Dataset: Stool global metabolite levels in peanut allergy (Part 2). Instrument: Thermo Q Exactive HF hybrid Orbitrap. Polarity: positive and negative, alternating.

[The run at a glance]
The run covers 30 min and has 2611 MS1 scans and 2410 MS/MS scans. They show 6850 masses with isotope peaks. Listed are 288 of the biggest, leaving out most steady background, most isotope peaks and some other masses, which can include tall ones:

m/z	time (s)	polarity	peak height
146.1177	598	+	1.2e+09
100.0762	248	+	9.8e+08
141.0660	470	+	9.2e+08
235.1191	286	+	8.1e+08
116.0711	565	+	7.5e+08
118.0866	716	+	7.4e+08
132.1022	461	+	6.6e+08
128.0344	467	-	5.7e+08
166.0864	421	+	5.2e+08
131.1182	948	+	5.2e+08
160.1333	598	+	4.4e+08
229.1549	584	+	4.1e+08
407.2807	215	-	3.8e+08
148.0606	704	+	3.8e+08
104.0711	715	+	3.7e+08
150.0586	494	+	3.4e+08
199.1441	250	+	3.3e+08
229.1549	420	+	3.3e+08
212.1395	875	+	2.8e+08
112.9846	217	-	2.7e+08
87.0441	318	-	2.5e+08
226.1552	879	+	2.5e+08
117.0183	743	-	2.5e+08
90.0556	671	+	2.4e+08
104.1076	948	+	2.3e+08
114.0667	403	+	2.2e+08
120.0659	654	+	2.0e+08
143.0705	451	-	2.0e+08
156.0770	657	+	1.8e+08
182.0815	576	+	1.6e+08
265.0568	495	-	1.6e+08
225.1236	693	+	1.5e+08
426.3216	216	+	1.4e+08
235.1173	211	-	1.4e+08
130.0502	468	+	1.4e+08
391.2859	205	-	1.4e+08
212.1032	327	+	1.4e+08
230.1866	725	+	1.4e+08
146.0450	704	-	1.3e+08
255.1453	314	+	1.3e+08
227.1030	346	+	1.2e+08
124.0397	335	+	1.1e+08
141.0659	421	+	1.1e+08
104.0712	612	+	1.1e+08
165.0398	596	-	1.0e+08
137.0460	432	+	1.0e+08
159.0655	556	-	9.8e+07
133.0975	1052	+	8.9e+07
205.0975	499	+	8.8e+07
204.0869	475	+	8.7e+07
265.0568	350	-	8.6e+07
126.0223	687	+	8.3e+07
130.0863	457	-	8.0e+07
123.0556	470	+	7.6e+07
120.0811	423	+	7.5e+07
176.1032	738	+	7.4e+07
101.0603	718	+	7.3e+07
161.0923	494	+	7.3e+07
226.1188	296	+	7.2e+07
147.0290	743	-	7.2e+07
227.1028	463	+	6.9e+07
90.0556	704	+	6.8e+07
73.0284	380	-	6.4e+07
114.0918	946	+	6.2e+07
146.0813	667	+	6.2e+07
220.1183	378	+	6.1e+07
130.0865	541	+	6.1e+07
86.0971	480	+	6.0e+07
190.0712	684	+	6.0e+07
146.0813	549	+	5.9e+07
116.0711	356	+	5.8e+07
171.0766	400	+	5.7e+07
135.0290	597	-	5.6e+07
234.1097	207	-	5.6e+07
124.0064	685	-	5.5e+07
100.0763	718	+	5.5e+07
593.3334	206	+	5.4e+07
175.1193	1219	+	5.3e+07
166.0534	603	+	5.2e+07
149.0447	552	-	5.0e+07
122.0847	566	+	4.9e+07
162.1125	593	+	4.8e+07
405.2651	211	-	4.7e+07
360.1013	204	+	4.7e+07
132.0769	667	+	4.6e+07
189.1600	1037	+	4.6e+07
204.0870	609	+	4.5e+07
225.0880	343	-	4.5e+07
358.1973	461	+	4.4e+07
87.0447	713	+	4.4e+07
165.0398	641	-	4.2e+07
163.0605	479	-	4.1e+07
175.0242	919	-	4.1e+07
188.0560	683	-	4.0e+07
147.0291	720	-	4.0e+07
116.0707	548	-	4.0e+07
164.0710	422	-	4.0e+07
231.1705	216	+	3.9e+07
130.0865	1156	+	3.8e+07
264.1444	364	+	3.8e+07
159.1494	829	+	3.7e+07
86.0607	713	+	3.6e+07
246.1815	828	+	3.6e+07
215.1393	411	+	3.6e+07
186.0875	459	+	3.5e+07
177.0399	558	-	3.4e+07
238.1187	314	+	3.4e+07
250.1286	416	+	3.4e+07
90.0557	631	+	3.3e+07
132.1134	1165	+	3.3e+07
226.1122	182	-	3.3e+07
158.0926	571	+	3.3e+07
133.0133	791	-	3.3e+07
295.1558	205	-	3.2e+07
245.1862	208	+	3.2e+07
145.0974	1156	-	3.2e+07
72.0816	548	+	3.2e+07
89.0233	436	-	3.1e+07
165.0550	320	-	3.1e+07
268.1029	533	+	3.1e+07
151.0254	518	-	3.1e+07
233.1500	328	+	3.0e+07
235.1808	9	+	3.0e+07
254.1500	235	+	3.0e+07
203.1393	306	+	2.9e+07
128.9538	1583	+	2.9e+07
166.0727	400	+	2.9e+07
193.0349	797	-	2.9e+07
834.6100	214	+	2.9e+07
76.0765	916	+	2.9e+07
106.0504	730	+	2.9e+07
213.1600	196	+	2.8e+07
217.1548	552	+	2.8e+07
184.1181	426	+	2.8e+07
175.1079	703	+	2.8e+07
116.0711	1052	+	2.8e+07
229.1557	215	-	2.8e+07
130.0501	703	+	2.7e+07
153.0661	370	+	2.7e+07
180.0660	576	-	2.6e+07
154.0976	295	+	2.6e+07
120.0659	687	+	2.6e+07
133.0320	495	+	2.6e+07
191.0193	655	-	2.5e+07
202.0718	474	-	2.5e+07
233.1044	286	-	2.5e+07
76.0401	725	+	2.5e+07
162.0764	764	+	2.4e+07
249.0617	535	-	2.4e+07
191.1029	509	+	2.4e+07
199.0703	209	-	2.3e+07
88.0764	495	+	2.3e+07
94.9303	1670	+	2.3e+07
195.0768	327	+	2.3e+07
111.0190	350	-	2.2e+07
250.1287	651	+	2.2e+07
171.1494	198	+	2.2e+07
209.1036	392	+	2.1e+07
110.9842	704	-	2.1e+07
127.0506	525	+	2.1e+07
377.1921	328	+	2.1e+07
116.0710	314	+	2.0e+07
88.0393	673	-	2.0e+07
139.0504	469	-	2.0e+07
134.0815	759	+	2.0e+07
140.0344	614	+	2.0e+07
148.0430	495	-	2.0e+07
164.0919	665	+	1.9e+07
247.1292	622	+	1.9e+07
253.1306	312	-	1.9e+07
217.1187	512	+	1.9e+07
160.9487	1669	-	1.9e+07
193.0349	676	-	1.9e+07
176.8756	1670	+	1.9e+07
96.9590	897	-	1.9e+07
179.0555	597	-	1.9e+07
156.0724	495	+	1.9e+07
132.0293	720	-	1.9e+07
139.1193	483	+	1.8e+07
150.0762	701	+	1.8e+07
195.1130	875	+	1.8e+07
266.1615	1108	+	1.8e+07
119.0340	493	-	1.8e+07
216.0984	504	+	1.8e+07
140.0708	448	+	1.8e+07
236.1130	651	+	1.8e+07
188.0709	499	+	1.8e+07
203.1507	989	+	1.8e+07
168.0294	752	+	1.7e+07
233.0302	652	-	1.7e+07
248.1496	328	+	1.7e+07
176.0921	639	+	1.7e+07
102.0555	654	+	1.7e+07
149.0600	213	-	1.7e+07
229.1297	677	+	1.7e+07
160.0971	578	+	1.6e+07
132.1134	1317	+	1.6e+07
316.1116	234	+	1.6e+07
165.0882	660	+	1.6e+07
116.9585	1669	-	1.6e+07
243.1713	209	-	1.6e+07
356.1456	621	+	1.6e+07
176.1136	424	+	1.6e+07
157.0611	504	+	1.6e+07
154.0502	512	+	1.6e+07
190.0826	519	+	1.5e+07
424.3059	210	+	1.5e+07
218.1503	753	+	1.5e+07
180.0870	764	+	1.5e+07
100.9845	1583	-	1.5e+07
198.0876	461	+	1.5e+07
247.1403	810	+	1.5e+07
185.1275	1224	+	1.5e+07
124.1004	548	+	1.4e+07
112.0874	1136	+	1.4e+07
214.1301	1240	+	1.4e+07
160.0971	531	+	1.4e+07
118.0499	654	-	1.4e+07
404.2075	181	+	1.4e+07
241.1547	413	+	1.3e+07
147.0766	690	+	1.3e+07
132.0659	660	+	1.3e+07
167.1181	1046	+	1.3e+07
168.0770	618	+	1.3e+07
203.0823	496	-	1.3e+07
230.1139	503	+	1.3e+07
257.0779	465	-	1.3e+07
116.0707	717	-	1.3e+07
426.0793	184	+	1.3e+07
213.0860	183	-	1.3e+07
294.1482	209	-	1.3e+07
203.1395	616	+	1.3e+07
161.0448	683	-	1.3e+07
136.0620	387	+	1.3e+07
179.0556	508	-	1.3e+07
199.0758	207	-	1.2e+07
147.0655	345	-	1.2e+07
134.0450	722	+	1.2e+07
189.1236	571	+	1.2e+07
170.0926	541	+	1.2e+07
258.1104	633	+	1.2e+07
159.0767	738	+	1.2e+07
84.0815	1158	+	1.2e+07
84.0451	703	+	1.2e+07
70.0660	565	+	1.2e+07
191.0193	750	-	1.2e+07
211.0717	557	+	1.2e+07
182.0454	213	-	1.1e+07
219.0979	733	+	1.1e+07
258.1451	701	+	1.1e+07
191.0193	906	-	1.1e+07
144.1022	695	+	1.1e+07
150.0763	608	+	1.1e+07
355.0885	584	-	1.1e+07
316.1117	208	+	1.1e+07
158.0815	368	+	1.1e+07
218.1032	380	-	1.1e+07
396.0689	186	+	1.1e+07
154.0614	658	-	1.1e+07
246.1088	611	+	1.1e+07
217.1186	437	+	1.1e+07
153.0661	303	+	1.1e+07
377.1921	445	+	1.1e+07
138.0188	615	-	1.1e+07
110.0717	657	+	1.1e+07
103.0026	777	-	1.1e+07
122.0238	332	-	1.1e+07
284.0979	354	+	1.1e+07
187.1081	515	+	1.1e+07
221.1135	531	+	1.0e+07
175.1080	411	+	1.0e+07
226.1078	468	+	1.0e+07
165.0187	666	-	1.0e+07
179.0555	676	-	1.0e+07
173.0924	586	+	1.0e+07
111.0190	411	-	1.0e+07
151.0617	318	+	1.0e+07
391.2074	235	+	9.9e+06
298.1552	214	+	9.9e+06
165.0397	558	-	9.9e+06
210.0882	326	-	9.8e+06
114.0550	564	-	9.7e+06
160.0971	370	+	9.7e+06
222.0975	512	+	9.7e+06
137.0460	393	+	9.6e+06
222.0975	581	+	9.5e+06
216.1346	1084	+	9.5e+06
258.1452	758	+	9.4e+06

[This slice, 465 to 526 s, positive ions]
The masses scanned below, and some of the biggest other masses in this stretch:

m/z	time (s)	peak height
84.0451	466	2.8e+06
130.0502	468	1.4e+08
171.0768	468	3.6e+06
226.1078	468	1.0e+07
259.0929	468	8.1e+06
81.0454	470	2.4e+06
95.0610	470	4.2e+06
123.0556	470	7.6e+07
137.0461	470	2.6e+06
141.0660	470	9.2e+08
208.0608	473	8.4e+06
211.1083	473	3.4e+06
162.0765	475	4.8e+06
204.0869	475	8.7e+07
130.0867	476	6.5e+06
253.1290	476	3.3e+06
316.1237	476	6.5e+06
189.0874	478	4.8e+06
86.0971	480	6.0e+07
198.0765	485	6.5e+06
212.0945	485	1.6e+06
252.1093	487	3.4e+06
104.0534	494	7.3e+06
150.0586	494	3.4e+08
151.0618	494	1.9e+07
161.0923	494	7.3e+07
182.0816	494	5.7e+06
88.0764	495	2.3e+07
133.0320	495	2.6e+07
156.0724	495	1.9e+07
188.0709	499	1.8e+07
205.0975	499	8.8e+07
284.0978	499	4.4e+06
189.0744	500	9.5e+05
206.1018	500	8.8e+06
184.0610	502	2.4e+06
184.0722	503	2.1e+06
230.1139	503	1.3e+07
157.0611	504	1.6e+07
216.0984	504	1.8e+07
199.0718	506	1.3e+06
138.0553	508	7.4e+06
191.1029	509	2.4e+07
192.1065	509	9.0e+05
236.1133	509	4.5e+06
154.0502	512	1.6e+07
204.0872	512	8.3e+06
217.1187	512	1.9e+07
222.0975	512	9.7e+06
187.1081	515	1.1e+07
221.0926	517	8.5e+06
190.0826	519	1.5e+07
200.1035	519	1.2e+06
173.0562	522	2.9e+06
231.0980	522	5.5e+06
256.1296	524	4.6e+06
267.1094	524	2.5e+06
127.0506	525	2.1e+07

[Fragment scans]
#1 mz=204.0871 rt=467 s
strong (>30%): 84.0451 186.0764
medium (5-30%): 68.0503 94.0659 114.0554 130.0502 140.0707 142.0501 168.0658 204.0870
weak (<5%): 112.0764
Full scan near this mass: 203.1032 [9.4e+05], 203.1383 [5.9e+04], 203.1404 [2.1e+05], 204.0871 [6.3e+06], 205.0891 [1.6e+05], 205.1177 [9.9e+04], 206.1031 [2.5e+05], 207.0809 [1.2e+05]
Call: Ion formula C8H14NO5+; adduct and structure open. Confidence 1.00. Class: Carboxylic acids and derivatives.
Peak assignments: 204.0870 C8H14NO5+ (precursor) | 186.0764 C8H12NO4+ (H2O lost) | 168.0658 C8H10NO3+ (2 H2O lost) | 142.0501 C6H8NO3+ (C2H6O2 lost) | 140.0707 C7H10NO2+ (CH2O2 + H2O lost) | 130.0502 C5H8NO3+ (C3H6O2 lost) | 114.0554 C5H8NO2+ (C3H6O3 lost) | 94.0659 C6H8N+ | 84.0451 C4H6NO+ | 68.0503 C4H6N+

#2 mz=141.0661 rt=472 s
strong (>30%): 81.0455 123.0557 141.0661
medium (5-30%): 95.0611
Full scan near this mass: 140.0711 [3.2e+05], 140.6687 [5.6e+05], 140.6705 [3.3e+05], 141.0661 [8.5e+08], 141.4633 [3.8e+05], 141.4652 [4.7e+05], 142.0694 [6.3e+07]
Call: Tentatively imidazole propionate, O=C(O)CCc1c[nH]cn1 (C6H8N2O2, [M+H]+). Confidence 0.53.
Candidates for C6H8N2O2 [M+H]+, with the chance of each: imidazole propionate, O=C(O)CCc1c[nH]cn1 (53%) | 2-(1,2-dihydropyrazin-2-yl)acetic acid, O=C(O)CC1C=NC=CN1 (5%) | something else (42%)
Peak assignments: 141.0661 C6H9N2O2+ (precursor) | 123.0557 C6H7N2O+ (H2O lost) | 95.0611 C5H7N2+ (CH2O2 lost) | 81.0455 C4H5N2+ (C2H4O2 lost)

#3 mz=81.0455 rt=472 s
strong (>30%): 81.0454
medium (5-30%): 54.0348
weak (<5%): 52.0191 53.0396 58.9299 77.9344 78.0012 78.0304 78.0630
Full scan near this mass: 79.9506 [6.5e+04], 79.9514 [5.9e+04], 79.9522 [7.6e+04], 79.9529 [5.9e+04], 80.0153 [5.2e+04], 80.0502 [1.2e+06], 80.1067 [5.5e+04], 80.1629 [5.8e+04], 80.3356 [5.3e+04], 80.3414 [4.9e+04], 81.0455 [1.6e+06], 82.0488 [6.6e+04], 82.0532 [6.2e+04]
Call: Appears at about the same time as scan 2, whose fragments include this mass, so it may be a piece broken off in the ion source. Without that clue: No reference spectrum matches. Formula candidates: C4H5N2+, score 0.59. Top candidate: [M+H]+ of C4H4N2. Assuming C4H5N2+: assigned ions: 54.0348 C3H4N+, 52.0191 C3H2N+. Losses from the precursor: HCN to 54.0348.

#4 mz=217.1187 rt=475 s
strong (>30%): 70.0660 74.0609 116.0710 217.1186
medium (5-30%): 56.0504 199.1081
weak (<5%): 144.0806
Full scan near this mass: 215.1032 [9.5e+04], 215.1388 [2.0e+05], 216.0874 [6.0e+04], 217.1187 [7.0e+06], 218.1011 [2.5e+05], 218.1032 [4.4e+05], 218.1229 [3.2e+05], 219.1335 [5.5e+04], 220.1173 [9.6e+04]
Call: Putatively H-thr-pro-oh (C9H16N2O4, [M+H]+): CC(O)C(N)C(=O)N1CCCC1C(=O)O.
Peak assignments: 217.1186 C9H17N2O4+ (precursor) | 199.1081 C9H15N2O3+ (H2O lost) | 116.0710 C5H10NO2+ (*N1CCCC1C(=O)O) | 74.0609 C3H8NO+ | 70.0660 C4H8N+ pyrrolinium (proline/pyrrolidine immonium) | 56.0504 C3H6N+

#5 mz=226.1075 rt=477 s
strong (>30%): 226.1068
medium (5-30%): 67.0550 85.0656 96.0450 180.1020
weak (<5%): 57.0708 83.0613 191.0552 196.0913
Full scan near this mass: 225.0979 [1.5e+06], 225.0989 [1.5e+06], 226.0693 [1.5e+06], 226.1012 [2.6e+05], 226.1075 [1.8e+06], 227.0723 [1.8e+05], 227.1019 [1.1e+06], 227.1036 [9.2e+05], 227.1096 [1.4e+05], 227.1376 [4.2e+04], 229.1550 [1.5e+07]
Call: Ion formula C11H16NO4+; adduct and structure open. Confidence 0.99.
Candidates for C11H15NO4 [M+H]+, with the chance of each: O=C(O)C1CCCN1Cc1ccc(CO)o1 (10%) | something else (90%)
Peak assignments: 226.1068 C11H16NO4+ (precursor) | 180.1020 C10H14NO2+ (CH2O2 lost) | 96.0450 C5H6NO+ | 85.0656 C5H9O+ | 67.0550 C5H7+ | 57.0708 C4H9+

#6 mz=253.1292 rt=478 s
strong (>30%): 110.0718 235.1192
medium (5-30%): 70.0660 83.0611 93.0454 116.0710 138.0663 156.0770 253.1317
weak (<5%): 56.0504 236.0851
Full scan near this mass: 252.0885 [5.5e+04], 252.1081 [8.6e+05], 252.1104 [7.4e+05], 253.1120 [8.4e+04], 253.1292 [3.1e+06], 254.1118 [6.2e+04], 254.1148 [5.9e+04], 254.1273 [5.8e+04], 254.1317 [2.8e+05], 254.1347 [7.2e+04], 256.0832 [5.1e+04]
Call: Tentatively Histidylproline, NC(Cc1c[nH]cn1)C(=O)N1CCCC1C(=O)O or a related isomer (C11H16N4O3, [M+H]+). Confidence 0.54. Class: Carboxylic acids and derivatives.
Peak assignments: 253.1317 C11H17N4O3+ (precursor) | 235.1192 C11H15N4O2+ (H2O lost) | 156.0770 C6H10N3O2+ (C5H7NO lost) | 138.0663 C6H8N3O+ | 116.0710 C5H10NO2+ | 110.0718 C5H8N3+ | 93.0454 C5H5N2+ | 83.0611 C4H7N2+ | 70.0660 C4H8N+

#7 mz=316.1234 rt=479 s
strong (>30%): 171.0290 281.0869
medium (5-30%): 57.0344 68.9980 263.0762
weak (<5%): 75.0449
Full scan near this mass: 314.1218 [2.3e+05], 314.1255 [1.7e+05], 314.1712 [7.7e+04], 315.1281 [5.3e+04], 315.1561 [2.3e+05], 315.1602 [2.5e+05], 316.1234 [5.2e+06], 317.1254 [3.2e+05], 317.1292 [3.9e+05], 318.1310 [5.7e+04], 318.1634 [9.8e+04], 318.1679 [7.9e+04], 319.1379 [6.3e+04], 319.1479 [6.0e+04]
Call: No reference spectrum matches. No confident formula. Losses from the precursor: H2O + NH3 to 281.0869. Small ions: 57.0344 C3H5O+.

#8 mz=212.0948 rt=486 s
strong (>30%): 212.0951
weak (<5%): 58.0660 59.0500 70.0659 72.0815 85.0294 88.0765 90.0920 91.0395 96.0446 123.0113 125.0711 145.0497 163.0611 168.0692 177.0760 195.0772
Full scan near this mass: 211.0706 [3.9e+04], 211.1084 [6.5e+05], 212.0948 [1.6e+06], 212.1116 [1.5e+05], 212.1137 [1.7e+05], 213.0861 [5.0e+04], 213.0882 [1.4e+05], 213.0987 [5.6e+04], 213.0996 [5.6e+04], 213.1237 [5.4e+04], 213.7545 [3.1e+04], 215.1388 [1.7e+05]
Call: Ion formula C7H18NO4S+; adduct and structure open. Confidence 1.00.
Peak assignments: 212.0951 C7H18NO4S+ (precursor) | 168.0692 C5H14NO3S+ (C2H4O lost) | 123.0113 C3H7O3S+ (C4H11NO lost) | 96.0446 C5H6NO+ | 91.0395 C3H7O3+ | 90.0920 C4H12NO+ | 88.0765 C4H10NO+ | 85.0294 C4H5O2+ | 72.0815 C4H10N+ | 70.0659 C4H8N+ | 59.0500 C3H7O+ | 58.0660 C3H8N+

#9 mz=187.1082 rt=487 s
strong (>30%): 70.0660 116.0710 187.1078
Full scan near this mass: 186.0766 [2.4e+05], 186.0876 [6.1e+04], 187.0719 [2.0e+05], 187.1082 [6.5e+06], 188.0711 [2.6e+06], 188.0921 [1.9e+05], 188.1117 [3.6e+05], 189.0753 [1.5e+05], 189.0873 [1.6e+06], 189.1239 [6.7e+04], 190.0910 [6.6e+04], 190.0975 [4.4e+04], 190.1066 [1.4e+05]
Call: [M+H]+ of C8H14N2O3; probably Alanyl-proline, CC(N)C(=O)N1CCCC1C(=O)O or a near isomer. Confidence 0.74.
Peak assignments: 187.1078 C8H15N2O3+ (precursor) | 116.0710 C5H10NO2+ (C3H5NO lost) | 70.0660 C4H8N+

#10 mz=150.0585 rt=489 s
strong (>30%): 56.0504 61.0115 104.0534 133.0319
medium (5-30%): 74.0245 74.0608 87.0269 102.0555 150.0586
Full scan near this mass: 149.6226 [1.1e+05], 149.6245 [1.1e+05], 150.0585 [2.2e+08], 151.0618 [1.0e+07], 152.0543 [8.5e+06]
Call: [M+H]+ of Methionine (C5H11NO2S); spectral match. CSCCC(N)C(=O)O.
Peak assignments: 150.0586 C5H12NO2S+ (precursor) | 133.0319 C5H9O2S+ (NH3 lost) | 104.0534 C4H10NS+ (CH2O2 lost) | 102.0555 C4H8NO2+ (CH4S lost) | 87.0269 C4H7S+ (CH5NO2 lost) | 74.0608 C3H8NO+ (C2H4OS lost) | 74.0245 C2H4NO2+ (C3H8S lost) | 61.0115 C2H5S+ (C3H7NO2 lost) | 56.0504 C3H6N+ (C2H6O2S lost)

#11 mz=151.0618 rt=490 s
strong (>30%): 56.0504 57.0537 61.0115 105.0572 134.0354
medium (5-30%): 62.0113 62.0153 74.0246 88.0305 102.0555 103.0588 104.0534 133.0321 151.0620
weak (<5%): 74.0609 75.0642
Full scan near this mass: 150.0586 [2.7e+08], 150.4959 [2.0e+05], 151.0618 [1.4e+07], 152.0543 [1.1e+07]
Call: Ion formula C5H12NO2S+; adduct and structure open. What was isolated is the M+1 isotope of that ion.

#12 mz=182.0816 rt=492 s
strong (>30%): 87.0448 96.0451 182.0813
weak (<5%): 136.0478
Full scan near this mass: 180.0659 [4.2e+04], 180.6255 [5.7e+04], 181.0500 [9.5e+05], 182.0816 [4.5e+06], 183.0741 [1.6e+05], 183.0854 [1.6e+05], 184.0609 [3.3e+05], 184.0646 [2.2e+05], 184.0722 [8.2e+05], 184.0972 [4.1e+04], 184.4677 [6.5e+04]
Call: Tentative composition C9H12NO3+. Confidence 0.55.
Peak assignments: 182.0813 C9H12NO3+ (precursor) | 96.0451 C5H6NO+ (C4H6O2 lost) | 87.0448 C4H7O2+ (C5H5NO lost)

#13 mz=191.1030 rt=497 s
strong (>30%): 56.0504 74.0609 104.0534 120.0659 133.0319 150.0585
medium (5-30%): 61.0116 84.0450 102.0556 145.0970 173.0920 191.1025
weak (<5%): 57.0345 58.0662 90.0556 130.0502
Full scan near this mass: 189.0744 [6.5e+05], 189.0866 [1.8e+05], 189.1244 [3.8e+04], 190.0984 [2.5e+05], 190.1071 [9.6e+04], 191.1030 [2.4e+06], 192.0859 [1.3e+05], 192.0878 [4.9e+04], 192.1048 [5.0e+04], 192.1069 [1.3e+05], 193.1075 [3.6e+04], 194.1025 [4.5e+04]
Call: Ion C7H15N2O4+, likely [M+H]+ of C7H14N2O4; structure open. Confidence 0.99. Class: Carboxylic acids and derivatives.
Candidates for C7H14N2O4 [M+H]+, with the chance of each: alanyl-threonine, CC(N)C(=O)NC(C(=O)O)C(C)O (18%) | H-thr-ala-oh, CC(NC(=O)C(N)C(C)O)C(=O)O (8%) | something else (74%)
Peak assignments: 191.1025 C7H15N2O4+ (precursor) | 173.0920 C7H13N2O3+ (H2O lost) | 145.0970 C6H13N2O2+ (CH2O2 lost) | 130.0502 C5H8NO3+ (C2H7NO lost) | 120.0659 C4H10NO3+ (C3H5NO lost) | 102.0556 C4H8NO2+ (C3H7NO2 lost) | 90.0556 C3H8NO2+ | 84.0450 C4H6NO+ | 74.0609 C3H8NO+ | 56.0504 C3H6N+

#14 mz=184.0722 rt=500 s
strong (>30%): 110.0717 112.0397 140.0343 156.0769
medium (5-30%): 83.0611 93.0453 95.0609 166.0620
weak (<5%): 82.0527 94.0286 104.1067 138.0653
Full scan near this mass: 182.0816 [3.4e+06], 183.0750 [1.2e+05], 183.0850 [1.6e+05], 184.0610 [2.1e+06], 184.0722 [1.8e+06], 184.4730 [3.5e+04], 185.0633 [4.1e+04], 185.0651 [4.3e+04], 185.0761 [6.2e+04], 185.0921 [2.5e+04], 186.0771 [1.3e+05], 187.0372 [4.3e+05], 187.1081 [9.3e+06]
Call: Ion C7H10N3O3+, likely [M+H]+ of C7H9N3O3; structure open. Confidence 0.87. The spectrum may be mixed.
Candidates for C7H9N3O3 [M+H]+, with the chance of each: 2-formamido-3-(1H-imidazol-5-yl)propanoic acid, O=CNC(Cc1cnc[nH]1)C(=O)O (36%) | something else (64%)
Peak assignments: 166.0620 C7H8N3O2+ (H2O lost) | 156.0769 C6H10N3O2+ (CO lost) | 140.0343 C6H6NO3+ (CH4N2 lost) | 112.0397 C5H6NO2+ (C2H4N2O lost) | 110.0717 C5H8N3+ (C2H2O3 lost) | 95.0609 C5H7N2+ (C2H3NO3 lost) | 93.0453 C5H5N2+ (C2H5NO3 lost) | 83.0611 C4H7N2+

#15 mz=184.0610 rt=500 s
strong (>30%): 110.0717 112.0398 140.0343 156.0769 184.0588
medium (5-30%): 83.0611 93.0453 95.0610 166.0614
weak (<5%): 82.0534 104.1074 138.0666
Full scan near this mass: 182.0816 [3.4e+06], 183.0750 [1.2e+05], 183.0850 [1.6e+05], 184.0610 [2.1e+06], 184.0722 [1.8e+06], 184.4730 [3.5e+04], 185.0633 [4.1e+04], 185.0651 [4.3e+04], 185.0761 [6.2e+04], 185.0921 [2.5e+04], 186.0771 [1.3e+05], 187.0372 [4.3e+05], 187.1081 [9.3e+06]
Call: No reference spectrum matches. No confident formula. Small ions: 140.0343 C6H6NO3+, 112.0398 C5H6NO2+, 93.0453 C5H5N2+.

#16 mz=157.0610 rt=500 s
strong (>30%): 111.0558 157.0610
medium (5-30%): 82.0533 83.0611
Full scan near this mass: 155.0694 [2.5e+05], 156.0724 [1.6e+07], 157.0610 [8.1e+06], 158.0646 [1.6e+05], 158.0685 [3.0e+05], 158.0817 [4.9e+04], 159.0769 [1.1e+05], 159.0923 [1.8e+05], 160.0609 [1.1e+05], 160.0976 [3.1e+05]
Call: Likely O=C(O)C(O)Cc1c[nH]cn1 (C6H8N2O3, [M+H]+). Confidence 0.81.
Candidates for C6H8N2O3 [M+H]+, with the chance of each: O=C(O)C(O)Cc1c[nH]cn1 (81%) | something else (19%)
Peak assignments: 157.0610 C6H9N2O3+ (precursor) | 111.0558 C5H7N2O+ (CH2O2 lost) | 83.0611 C4H7N2+ (*Cc1c[nH]cn1)

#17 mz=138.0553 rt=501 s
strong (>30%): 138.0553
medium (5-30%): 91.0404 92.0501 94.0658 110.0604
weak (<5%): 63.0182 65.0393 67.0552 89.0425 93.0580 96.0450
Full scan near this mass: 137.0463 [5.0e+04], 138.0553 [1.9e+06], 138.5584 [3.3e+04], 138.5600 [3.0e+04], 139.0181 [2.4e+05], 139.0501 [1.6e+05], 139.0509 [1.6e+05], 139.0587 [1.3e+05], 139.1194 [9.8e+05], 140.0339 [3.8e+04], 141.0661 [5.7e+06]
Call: Ion formula C7H8NO2+; adduct and structure open. Confidence 1.00.
Peak assignments: 138.0553 C7H8NO2+ (precursor) | 110.0604 C6H8NO+ (CO lost) | 96.0450 C5H6NO+ (C2H2O lost) | 94.0658 C6H8N+ (CO2 lost) | 92.0501 C6H6N+ (CH2O2 lost) | 67.0552 C5H7+ (C2HNO2 lost) | 65.0393 C5H5+ (C2H3NO2 lost)

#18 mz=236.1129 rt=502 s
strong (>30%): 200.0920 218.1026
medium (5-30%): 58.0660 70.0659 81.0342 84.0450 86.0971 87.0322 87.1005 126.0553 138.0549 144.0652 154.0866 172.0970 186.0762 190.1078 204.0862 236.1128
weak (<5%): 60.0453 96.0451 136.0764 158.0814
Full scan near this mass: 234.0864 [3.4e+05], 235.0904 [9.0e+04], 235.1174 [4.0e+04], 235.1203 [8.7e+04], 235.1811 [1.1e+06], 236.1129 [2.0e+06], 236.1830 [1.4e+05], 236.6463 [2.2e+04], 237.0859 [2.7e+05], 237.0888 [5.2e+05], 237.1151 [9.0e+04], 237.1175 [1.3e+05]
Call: Ion C9H18NO6+, likely [M+H]+ of C9H17NO6; structure open. Confidence 0.91. Class: Organooxygen compounds.
Peak assignments: 236.1128 C9H18NO6+ (precursor) | 218.1026 C9H16NO5+ (H2O lost) | 204.0862 C8H14NO5+ (CH4O lost) | 200.0920 C9H14NO4+ (2 H2O lost) | 190.1078 C8H16NO4+ (CH2O2 lost) | 186.0762 C8H12NO4+ | 172.0970 C8H14NO3+ (CH2O2 + H2O lost) | 158.0814 C7H12NO3+ (C2H6O3 lost) | 154.0866 C8H12NO2+ | 144.0652 C6H10NO3+ (C3H8O3 lost) | 138.0549 C7H8NO2+ | 126.0553 C6H8NO2+ | 96.0451 C5H6NO+ | 86.0971 C5H12N+ | 84.0450 C4H6NO+ | 81.0342 C5H5O+ | 70.0659 C4H8N+ | 58.0660 C3H8N+

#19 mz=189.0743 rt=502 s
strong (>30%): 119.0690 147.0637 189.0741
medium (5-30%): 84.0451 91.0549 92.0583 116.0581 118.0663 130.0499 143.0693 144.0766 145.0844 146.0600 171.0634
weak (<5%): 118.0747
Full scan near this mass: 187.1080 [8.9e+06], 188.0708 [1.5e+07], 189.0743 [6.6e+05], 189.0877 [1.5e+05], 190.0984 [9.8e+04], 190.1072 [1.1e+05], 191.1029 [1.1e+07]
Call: Reads as siloxane background ion. Confidence 0.95.

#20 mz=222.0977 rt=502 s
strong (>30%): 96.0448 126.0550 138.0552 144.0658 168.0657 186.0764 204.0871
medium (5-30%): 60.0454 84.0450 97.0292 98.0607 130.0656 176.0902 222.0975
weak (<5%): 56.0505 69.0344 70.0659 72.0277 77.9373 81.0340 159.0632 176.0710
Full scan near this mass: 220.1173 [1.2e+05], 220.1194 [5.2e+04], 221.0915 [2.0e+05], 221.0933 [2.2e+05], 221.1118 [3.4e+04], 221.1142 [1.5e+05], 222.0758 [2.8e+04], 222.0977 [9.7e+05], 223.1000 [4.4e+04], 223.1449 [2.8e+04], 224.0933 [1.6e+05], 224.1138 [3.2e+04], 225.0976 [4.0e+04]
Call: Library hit: N-acetylglucosamine; C8H15NO6; [M+H]+; CC(=O)NC1C(O)OC(CO)C(O)C1O. Ambiguous: N-Acetyl-D-Mannosamine (CC(=O)NC(C=O)C(O)C(O)C(O)CO) fits too.
Peak assignments: 222.0975 C8H16NO6+ (precursor) | 204.0871 C8H14NO5+ (H2O lost) | 186.0764 C8H12NO4+ (2 H2O lost) | 168.0657 C8H10NO3+ (3 H2O lost) | 144.0658 C6H10NO3+ (C2H6O3 lost) | 138.0552 C7H8NO2+ | 126.0550 C6H8NO2+ | 98.0607 C5H8NO+ | 97.0292 C5H5O2+ | 96.0448 C5H6NO+ | 84.0450 C4H6NO+ | 81.0340 C5H5O+ | 70.0659 C4H8N+ | 69.0344 C4H5O+ | 60.0454 C2H6NO+ | 56.0505 C3H6N+

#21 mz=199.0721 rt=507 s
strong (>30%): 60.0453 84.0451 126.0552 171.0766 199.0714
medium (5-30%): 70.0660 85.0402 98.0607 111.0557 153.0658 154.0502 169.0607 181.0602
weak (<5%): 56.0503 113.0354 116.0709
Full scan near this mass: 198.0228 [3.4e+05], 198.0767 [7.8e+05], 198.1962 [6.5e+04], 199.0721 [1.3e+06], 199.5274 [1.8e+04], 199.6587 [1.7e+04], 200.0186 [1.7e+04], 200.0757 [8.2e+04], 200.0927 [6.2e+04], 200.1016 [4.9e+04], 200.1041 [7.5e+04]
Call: Ion formula C8H11N2O4+; adduct and structure open. Confidence 0.99.
Candidates for C8H10N2O4 [M+H]+, with the chance of each: O=C1CC2C(=O)NC(CO)C(=O)N2C1 (in silico) (8%) | O=C1NC(CO)C(=O)N2C(=O)CCC12 (in silico) (4%) | something else (88%)
Peak assignments: 199.0714 C8H11N2O4+ (precursor) | 181.0602 C8H9N2O3+ (H2O lost) | 171.0766 C7H11N2O3+ (CO lost) | 169.0607 C7H9N2O3+ (CH2O lost) | 154.0502 C7H8NO3+ (CH3NO lost) | 153.0658 C7H9N2O2+ (CH2O2 lost) | 126.0552 C6H8NO2+ (C2H3NO2 lost) | 116.0709 C5H10NO2+ (C3HNO2 lost) | 111.0557 C5H7N2O+ (C3H4O3 lost) | 98.0607 C5H8NO+ | 85.0402 C3H5N2O+ | 84.0451 C4H6NO+ | 70.0660 C4H8N+ | 60.0453 C2H6NO+ | 56.0503 C3H6N+

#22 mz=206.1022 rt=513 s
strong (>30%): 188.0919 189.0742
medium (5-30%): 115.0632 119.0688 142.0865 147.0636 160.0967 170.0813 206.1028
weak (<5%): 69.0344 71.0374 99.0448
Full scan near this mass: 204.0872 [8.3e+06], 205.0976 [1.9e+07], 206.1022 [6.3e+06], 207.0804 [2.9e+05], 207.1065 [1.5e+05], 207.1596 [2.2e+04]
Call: Ion C8H16NO5+, likely [M+H]+ of C8H15NO5; structure open. Confidence 0.83.
Peak assignments: 206.1028 C8H16NO5+ (precursor) | 188.0919 C8H14NO4+ (H2O lost) | 170.0813 C8H12NO3+ (2 H2O lost) | 160.0967 C7H14NO3+ (CH2O2 lost) | 142.0865 C7H12NO2+ (CH2O2 + H2O lost)

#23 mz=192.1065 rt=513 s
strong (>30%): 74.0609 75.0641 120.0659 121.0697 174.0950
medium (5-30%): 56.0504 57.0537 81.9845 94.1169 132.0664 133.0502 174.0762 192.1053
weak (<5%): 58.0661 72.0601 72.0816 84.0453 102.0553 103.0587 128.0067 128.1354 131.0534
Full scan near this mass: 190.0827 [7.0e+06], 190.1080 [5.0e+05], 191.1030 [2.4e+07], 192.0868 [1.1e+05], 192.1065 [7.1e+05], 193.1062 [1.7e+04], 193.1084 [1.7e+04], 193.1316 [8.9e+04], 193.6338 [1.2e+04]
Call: Ion C7H15N2O4+, likely [M+H]+ of C7H14N2O4; structure open. What was isolated is the M+1 isotope of that ion. Confidence 0.93.

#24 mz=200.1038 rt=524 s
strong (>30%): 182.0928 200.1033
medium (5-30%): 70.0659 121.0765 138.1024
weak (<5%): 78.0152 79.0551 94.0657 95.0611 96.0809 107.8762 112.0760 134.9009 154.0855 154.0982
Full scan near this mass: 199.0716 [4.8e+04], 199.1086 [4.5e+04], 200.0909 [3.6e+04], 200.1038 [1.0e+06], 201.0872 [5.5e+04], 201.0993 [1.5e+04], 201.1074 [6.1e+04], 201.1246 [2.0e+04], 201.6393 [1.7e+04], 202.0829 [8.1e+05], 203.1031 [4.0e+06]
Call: Ion C8H14N3O3+, likely [M+H]+ of C8H13N3O3; structure open. Confidence 0.73.
Peak assignments: 200.1033 C8H14N3O3+ (precursor) | 182.0928 C8H12N3O2+ (H2O lost) | 154.0982 C7H12N3O+ (CH2O2 lost) | 138.1024 C7H12N3+ (CH2O3 lost) | 121.0765 C7H9N2+ (CH5NO3 lost) | 95.0611 C5H7N2+ | 94.0657 C6H8N+ | 79.0551 C6H7+ | 70.0659 C4H8N+

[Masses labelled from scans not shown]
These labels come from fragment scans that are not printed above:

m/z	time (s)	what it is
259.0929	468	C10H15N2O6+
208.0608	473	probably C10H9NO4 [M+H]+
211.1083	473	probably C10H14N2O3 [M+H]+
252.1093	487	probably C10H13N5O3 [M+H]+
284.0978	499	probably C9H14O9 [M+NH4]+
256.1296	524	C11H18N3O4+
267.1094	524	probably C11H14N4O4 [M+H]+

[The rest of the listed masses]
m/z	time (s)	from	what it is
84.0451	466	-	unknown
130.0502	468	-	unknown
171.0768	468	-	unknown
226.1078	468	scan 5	C11H16NO4+
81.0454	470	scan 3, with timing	probably an in-source fragment of the molecule that gives 141.0660 (tentatively imidazole propionate)
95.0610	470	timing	probably an in-source fragment of the molecule that gives 141.0660 (tentatively imidazole propionate)
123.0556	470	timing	probably [M+H-H2O]+ of the molecule that gives 141.0660 (tentatively imidazole propionate)
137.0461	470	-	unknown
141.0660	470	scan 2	tentatively imidazole propionate, C6H8N2O2 [M+H]+
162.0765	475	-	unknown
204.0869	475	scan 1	C8H14NO5+
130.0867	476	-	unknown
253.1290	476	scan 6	tentatively Histidylproline or an isomer, C11H16N4O3 [M+H]+
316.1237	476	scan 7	unknown
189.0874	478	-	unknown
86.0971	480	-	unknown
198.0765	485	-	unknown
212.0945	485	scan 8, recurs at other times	C7H18NO4S+ (perhaps background, or a peak's tail)
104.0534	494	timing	probably an in-source fragment of the molecule that gives 150.0586 (putatively Methionine)
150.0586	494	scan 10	putatively Methionine, C5H11NO2S [M+H]+
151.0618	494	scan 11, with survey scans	probably an isotope peak of 150.0586
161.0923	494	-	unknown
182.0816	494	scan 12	tentatively C9H12NO3+
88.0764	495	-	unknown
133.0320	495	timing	probably [M+H-NH3]+ of the molecule that gives 150.0586 (putatively Methionine)
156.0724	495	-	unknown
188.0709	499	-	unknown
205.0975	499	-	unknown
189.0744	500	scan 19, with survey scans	probably an isotope peak of 188.0709
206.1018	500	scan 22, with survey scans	probably an isotope peak of 205.0975, and not the ion that its scan alone suggests
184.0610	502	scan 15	unknown
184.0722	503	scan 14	probably C7H9N3O3 [M+H]+ (the spectrum may be mixed)
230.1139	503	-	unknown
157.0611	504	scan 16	likely O=C(O)C(O)Cc1c[nH]cn1, C6H8N2O3 [M+H]+
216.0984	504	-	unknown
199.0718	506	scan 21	C8H11N2O4+
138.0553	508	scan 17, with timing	C7H8NO2+, probably an in-source fragment of the molecule that gives 222.0975 (putatively N-acetylglucosamine or an isomer)
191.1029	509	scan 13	probably C7H14N2O4 [M+H]+
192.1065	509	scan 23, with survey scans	probably an isotope peak of 191.1029
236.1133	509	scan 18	probably C9H17NO6 [M+H]+
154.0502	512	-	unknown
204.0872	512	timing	probably [M+H-H2O]+ of the molecule that gives 222.0975 (putatively N-acetylglucosamine or an isomer)
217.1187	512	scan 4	putatively H-thr-pro-oh, C9H16N2O4 [M+H]+
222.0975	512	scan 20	putatively N-acetylglucosamine or an isomer, C8H15NO6 [M+H]+
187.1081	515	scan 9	likely Alanyl-proline or an isomer, C8H14N2O3 [M+H]+
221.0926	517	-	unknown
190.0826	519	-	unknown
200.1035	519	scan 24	probably C8H13N3O3 [M+H]+
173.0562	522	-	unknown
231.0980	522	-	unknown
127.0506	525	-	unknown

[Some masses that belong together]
- At 470 s, 4 masses probably come from one molecule, tentatively imidazole propionate (C6H8N2O2): 141.0660 [M+H]+, 123.0556 [M+H-H2O]+, 81.0454 fragment and 95.0610 fragment.
- At 494 s, 3 masses probably come from one molecule, putatively Methionine (C5H11NO2S): 150.0586 [M+H]+, 133.0320 [M+H-NH3]+ and 104.0534 fragment.
- At 512 s, 3 masses probably come from one molecule, putatively N-acetylglucosamine or an isomer (C8H15NO6): 222.0975 [M+H]+, 204.0872 [M+H-H2O]+ and 138.0553 fragment.